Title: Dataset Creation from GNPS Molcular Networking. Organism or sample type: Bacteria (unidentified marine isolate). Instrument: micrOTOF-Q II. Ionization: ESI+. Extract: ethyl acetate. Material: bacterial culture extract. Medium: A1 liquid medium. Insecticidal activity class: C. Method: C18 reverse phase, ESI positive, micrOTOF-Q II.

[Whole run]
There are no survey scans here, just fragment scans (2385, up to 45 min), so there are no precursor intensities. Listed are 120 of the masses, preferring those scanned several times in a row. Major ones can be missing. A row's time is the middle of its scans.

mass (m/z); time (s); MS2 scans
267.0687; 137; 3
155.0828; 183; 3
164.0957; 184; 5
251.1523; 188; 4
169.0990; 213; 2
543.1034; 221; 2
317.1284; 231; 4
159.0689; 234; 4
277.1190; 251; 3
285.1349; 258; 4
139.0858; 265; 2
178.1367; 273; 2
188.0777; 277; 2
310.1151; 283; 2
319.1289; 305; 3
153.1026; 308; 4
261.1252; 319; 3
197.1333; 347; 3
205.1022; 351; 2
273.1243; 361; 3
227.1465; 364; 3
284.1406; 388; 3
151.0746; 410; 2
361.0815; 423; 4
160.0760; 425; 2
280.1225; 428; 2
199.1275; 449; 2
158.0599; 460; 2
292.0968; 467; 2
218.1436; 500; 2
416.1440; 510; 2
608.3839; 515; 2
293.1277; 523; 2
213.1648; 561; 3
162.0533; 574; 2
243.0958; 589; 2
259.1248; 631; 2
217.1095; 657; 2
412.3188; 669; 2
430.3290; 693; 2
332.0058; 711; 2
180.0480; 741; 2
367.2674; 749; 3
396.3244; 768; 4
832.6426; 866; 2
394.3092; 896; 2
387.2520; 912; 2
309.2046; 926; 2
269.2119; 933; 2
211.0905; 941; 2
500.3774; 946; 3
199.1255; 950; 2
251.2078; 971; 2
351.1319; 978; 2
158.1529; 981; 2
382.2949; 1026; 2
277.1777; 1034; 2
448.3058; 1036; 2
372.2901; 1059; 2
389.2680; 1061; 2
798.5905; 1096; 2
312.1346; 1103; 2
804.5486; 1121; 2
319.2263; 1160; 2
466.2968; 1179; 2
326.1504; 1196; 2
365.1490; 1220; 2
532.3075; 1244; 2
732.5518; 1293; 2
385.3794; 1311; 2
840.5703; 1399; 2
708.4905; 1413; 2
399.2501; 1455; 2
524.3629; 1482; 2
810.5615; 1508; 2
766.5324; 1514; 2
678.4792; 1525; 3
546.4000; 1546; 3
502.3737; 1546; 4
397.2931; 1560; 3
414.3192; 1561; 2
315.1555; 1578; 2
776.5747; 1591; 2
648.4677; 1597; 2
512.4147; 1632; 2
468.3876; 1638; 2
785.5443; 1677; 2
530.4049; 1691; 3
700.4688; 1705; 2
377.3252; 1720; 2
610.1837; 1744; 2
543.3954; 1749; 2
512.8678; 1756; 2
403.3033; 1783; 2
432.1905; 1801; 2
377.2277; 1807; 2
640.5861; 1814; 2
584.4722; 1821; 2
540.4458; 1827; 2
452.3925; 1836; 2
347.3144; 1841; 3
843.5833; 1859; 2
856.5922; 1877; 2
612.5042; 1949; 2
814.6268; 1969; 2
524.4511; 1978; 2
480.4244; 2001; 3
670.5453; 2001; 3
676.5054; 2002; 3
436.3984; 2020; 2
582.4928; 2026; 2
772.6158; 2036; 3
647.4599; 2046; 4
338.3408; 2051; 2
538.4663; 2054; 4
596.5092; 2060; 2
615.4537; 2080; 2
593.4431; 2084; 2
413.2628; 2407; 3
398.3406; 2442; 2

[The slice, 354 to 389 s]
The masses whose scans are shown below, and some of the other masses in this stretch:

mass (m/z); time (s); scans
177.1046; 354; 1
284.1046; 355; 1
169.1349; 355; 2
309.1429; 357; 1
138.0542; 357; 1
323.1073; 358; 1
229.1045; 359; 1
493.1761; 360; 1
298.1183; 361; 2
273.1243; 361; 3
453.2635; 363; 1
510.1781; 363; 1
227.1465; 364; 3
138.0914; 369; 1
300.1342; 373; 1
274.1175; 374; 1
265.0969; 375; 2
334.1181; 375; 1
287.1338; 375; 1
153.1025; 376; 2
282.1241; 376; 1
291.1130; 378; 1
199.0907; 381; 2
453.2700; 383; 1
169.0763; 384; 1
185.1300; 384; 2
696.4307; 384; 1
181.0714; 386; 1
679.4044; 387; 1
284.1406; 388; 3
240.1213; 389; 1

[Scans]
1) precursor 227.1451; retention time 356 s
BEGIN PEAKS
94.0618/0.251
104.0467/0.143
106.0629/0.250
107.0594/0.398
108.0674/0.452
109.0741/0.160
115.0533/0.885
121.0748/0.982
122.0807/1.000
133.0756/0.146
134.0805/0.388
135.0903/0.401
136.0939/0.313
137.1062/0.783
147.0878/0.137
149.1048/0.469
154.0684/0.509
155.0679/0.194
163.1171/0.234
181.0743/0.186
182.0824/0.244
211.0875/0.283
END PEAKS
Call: No confident formula. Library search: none.

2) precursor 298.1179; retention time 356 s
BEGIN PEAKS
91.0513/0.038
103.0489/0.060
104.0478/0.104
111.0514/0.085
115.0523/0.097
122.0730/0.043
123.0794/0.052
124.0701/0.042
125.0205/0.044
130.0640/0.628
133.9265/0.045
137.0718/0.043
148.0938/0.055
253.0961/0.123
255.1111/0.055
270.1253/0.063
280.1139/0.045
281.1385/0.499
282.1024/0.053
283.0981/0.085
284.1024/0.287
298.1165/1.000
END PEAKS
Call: Ion formula C16H16N3O3+; adduct and structure open. This scan alone may not settle the call.
Annotated peaks: 298.1165 C16H16N3O3+ precursor; 284.1024 C15H14N3O3+ (CH2 lost); 255.1111 C15H15N2O2+ (HNCO lost); 253.0961 C15H13N2O2+ (CH3NO lost); 130.0640 C9H8N+ (C7H8N2O3 lost); 123.0794 C8H11O+ (C8H5N3O2 lost); 104.0478 C7H6N+ (C9H10N2O3 lost); 103.0489 C3H7N2O2+ (C13H9NO lost)

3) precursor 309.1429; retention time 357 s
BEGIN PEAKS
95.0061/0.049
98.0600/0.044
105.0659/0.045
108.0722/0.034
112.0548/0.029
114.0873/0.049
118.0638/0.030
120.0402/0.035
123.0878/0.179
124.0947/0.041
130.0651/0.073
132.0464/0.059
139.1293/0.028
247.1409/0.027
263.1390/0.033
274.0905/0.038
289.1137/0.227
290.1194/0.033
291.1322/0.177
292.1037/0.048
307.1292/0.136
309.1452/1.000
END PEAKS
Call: Losses from the precursor: H2O to 291.1322. Low-mass fragments fit 130.0651 C9H8N+. Commonly read as 130.0651 (indole methylene), though other structures fit. Ranked ion formulas (unconfirmed): C13H22N2NaO5+ 0.12. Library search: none.

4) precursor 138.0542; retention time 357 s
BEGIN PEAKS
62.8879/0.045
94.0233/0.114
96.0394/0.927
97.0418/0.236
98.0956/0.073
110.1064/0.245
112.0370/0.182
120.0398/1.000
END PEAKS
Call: Tentative composition C7H8NO2+. This spectrum alone may not be enough to confirm it. Some main peaks are unassigned, so the spectrum may be mixed.

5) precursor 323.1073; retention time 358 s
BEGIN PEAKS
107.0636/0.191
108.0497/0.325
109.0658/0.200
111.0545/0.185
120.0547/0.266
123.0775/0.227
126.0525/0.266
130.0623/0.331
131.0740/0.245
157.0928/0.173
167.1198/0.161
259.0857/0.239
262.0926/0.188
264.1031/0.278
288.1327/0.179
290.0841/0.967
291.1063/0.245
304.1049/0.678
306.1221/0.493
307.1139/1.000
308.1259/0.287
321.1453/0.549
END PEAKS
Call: Low-mass fragments fit 111.0545 C5H7N2O+. No confident formula. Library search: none.

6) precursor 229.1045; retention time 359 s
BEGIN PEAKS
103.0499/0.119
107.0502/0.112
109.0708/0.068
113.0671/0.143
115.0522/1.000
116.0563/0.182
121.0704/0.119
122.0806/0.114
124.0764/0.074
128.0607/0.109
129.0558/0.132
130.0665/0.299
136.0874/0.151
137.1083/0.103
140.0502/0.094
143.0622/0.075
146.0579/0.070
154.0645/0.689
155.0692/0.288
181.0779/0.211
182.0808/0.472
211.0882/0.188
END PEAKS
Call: Low-mass fragments fit 122.0806 C4H12NO3+. No confident formula. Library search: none.

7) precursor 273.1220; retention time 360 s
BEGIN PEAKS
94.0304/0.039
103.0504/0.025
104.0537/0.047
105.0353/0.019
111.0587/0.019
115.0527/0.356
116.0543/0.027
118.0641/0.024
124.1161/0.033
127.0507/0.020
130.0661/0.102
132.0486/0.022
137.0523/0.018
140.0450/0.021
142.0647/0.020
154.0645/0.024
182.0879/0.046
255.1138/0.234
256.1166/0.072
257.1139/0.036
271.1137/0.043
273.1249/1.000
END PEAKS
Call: Low-mass fragments fit 142.0647 C10H8N+, 118.0641 C8H8N+. No confident formula. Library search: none.

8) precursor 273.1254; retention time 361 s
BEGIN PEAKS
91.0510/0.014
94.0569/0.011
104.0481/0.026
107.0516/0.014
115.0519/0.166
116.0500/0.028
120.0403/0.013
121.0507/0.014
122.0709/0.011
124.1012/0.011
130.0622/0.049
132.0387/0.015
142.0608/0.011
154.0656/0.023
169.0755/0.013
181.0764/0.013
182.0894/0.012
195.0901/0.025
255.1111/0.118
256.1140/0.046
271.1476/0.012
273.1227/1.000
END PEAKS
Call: Low-mass fragments fit 154.0656 C11H8N+, 116.0500 C8H6N+. No confident formula. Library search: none.

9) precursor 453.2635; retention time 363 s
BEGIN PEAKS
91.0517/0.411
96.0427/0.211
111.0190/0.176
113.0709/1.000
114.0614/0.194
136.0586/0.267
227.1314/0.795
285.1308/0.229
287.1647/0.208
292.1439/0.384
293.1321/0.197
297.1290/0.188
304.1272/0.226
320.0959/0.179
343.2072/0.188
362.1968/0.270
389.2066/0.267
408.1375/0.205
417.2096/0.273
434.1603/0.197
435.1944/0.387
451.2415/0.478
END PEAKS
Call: Losses from the precursor: C3H9NO2 to 362.1968. Low-mass fragments fit 113.0709 C5H9N2O+. No confident formula. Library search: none.

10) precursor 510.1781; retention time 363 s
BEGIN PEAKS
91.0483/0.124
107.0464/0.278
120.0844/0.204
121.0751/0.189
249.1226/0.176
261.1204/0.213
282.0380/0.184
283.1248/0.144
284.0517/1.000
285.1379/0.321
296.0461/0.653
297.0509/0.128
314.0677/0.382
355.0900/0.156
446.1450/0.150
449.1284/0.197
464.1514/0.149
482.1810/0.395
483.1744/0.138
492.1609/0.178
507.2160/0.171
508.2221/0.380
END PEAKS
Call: Losses from the precursor: CO to 482.1810. Low-mass fragments fit 121.0751 C7H9N2+. No confident formula. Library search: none.

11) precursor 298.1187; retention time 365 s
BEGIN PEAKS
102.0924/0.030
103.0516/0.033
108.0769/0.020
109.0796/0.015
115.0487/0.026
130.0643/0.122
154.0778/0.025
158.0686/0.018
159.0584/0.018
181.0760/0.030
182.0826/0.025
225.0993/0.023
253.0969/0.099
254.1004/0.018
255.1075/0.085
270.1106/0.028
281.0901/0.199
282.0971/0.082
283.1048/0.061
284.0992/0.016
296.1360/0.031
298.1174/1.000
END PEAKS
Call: Ion formula C16H16N3O3+; adduct and structure open.
Annotated peaks: 298.1174 C16H16N3O3+ precursor; 282.0971 C16H14N2O3+•; 281.0901 C16H13N2O3+ (NH3 lost); 253.0969 C15H13N2O2+ (CH3NO lost); 182.0826 C12H10N2+•; 181.0760 C12H9N2+ (C4H7NO3 lost); 154.0778 C12H10+•; 130.0643 C9H8N+ (C7H8N2O3 lost); 115.0487 C4H7N2O2+ (C12H9NO lost)

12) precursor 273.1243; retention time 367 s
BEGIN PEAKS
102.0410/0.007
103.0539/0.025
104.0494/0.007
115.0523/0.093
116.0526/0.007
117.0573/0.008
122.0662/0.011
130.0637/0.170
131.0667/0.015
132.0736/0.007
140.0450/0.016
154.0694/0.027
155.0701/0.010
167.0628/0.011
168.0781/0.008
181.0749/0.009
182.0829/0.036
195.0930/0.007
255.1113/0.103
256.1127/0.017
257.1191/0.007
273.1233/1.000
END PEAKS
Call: Losses from the precursor: H2O to 255.1113. Low-mass fragments fit 103.0539 C8H7+. No confident formula. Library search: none.

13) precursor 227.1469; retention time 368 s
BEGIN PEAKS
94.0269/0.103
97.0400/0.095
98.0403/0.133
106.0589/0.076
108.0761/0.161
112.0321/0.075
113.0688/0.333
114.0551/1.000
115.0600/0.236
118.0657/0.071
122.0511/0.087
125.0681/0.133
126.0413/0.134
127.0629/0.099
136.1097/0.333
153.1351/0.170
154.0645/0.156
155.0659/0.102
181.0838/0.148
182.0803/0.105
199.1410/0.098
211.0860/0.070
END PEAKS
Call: No confident formula. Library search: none.

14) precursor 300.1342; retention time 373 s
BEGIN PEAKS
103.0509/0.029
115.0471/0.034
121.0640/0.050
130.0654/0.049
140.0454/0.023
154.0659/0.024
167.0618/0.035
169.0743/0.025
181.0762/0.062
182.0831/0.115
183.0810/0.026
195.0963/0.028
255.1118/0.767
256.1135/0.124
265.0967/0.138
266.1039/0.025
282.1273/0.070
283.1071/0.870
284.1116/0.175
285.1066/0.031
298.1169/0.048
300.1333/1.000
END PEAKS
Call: C16H18N3O3+; most likely C16H17N3O3 as [M+H]+. No structure assigned.
Annotated peaks: 300.1333 C16H18N3O3+ precursor; 283.1071 C16H15N2O3+ (NH3 lost); 265.0967 C16H13N2O2+ (H2O + NH3 lost); 255.1118 C15H15N2O2+ (CH3NO lost); 182.0831 C12H10N2+•; 181.0762 C12H9N2+ (C4H9NO3 lost); 130.0654 C9H8N+ (C7H10N2O3 lost); 121.0640 C8H9O+ (C8H9N3O2 lost)

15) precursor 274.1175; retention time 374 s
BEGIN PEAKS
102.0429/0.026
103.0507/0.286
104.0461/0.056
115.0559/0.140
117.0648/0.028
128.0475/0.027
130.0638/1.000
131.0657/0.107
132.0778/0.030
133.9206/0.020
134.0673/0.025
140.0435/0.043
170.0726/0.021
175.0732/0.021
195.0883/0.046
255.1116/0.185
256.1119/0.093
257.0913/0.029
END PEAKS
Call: Tentative composition C14H16N3O3+.
Annotated peaks: 130.0638 C9H8N+ (C5H8N2O3 lost); 103.0507 C3H7N2O2+ (C11H9NO lost)

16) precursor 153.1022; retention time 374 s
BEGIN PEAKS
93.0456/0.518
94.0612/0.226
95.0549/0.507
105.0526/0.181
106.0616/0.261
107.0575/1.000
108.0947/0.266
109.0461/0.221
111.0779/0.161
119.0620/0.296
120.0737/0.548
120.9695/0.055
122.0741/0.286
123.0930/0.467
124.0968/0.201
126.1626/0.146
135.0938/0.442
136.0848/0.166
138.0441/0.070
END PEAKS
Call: C8H13N2O+; most likely C8H12N2O as [M+H]+. No structure assigned. Some main peaks are unassigned, so the spectrum may be mixed.

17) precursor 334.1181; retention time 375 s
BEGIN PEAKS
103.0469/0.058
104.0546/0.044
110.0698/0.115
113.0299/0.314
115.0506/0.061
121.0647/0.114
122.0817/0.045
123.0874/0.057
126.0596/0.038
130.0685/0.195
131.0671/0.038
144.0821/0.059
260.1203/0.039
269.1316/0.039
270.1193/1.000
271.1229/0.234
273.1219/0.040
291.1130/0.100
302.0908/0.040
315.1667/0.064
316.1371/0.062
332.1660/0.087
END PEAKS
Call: No confident formula. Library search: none.

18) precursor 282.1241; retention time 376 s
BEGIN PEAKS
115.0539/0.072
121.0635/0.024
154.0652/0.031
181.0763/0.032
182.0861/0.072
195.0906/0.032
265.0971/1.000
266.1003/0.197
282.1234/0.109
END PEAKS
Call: Elutes with scan 14, and together they fit one molecule, C16H17N3O3, as [M+H]+ there and [M+H-H2O]+ here. That would make the ion C16H16N3O2+.
Annotated peaks: 282.1234 C16H16N3O2+ precursor; 265.0971 C16H13N2O2+ (NH3 lost); 115.0539 C9H7+ (C7H9N3O2 lost)

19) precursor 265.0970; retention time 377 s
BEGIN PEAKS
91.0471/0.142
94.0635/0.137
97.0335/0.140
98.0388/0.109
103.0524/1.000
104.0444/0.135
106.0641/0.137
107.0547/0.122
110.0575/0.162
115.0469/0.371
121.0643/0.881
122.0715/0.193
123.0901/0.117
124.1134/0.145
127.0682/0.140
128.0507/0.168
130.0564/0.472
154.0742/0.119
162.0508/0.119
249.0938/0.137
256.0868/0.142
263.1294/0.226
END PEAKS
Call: Low-mass fragments fit 106.0641 C7H8N+. No confident formula. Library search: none.

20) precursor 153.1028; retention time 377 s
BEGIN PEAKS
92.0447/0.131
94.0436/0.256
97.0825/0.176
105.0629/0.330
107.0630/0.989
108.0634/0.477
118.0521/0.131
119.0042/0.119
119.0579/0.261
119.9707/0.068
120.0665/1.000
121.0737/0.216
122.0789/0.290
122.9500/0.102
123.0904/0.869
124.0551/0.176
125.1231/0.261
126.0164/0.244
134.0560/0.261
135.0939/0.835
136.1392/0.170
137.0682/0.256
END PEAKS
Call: C8H13N2O+; most likely C8H12N2O as [M+H]+. No structure assigned. Some main peaks are unassigned, so the spectrum may be mixed.

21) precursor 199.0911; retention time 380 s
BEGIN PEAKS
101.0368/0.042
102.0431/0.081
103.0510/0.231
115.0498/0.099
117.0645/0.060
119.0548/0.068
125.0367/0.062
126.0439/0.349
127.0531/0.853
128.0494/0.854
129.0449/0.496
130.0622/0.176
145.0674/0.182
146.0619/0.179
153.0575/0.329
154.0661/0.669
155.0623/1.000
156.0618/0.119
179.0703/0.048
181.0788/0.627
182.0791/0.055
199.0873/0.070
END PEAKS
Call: Losses from the precursor: H2O to 181.0788. No confident formula. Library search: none.

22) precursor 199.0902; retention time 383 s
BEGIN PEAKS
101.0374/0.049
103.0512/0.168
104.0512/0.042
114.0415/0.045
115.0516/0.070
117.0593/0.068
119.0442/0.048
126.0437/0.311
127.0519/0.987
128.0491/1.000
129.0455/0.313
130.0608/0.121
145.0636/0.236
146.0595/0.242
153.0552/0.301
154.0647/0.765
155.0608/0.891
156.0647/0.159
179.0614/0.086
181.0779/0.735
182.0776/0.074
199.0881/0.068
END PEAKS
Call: Losses from the precursor: H2O to 181.0779. No confident formula. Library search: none.

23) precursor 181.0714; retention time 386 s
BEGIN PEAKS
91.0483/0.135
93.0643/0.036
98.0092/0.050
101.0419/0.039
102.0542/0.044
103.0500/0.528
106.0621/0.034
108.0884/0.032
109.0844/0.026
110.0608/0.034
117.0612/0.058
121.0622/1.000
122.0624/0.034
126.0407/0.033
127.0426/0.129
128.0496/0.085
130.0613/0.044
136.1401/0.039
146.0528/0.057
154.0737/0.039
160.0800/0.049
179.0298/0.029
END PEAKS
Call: Ranked ion formulas (unconfirmed): C7H9N4O2+ 0.29. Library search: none.

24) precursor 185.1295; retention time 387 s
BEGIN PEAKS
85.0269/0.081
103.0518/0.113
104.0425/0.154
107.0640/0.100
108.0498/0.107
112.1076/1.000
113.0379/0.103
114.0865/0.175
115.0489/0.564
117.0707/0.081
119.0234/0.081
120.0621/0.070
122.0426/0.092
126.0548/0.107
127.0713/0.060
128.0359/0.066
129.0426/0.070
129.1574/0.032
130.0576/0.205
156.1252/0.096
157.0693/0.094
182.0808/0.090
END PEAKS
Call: Losses from the precursor: C3H9N to 126.0548. No confident formula. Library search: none.

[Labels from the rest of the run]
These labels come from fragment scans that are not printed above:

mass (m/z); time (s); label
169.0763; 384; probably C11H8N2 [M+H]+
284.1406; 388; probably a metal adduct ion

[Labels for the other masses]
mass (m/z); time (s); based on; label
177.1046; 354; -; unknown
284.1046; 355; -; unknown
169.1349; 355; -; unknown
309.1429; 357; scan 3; unknown
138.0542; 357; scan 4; tentatively C7H8NO2+ (the spectrum may be mixed)
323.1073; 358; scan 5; unknown
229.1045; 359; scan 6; unknown
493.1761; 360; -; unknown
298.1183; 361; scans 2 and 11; probably C16H16N3O3+
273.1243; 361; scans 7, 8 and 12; unknown
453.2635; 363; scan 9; unknown
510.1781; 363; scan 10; unknown
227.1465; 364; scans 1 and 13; unknown
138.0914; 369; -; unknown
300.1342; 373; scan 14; probably C16H17N3O3 [M+H]+
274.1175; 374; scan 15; tentatively C14H16N3O3+
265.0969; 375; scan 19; unknown
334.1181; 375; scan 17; unknown
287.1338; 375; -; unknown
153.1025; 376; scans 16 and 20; probably C8H12N2O [M+H]+ (the spectrum may be mixed)
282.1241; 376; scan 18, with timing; probably [M+H-H2O]+ of the molecule that gives 300.1342 (C16H17N3O3)
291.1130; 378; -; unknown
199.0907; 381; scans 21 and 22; unknown
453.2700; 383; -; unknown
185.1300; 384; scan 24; unknown
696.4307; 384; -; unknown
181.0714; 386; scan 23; unknown
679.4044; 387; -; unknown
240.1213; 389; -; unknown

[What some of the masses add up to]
- At 373 s, 2 masses probably come from one molecule, C16H17N3O3: 300.1342 [M+H]+ and 282.1241 [M+H-H2O]+.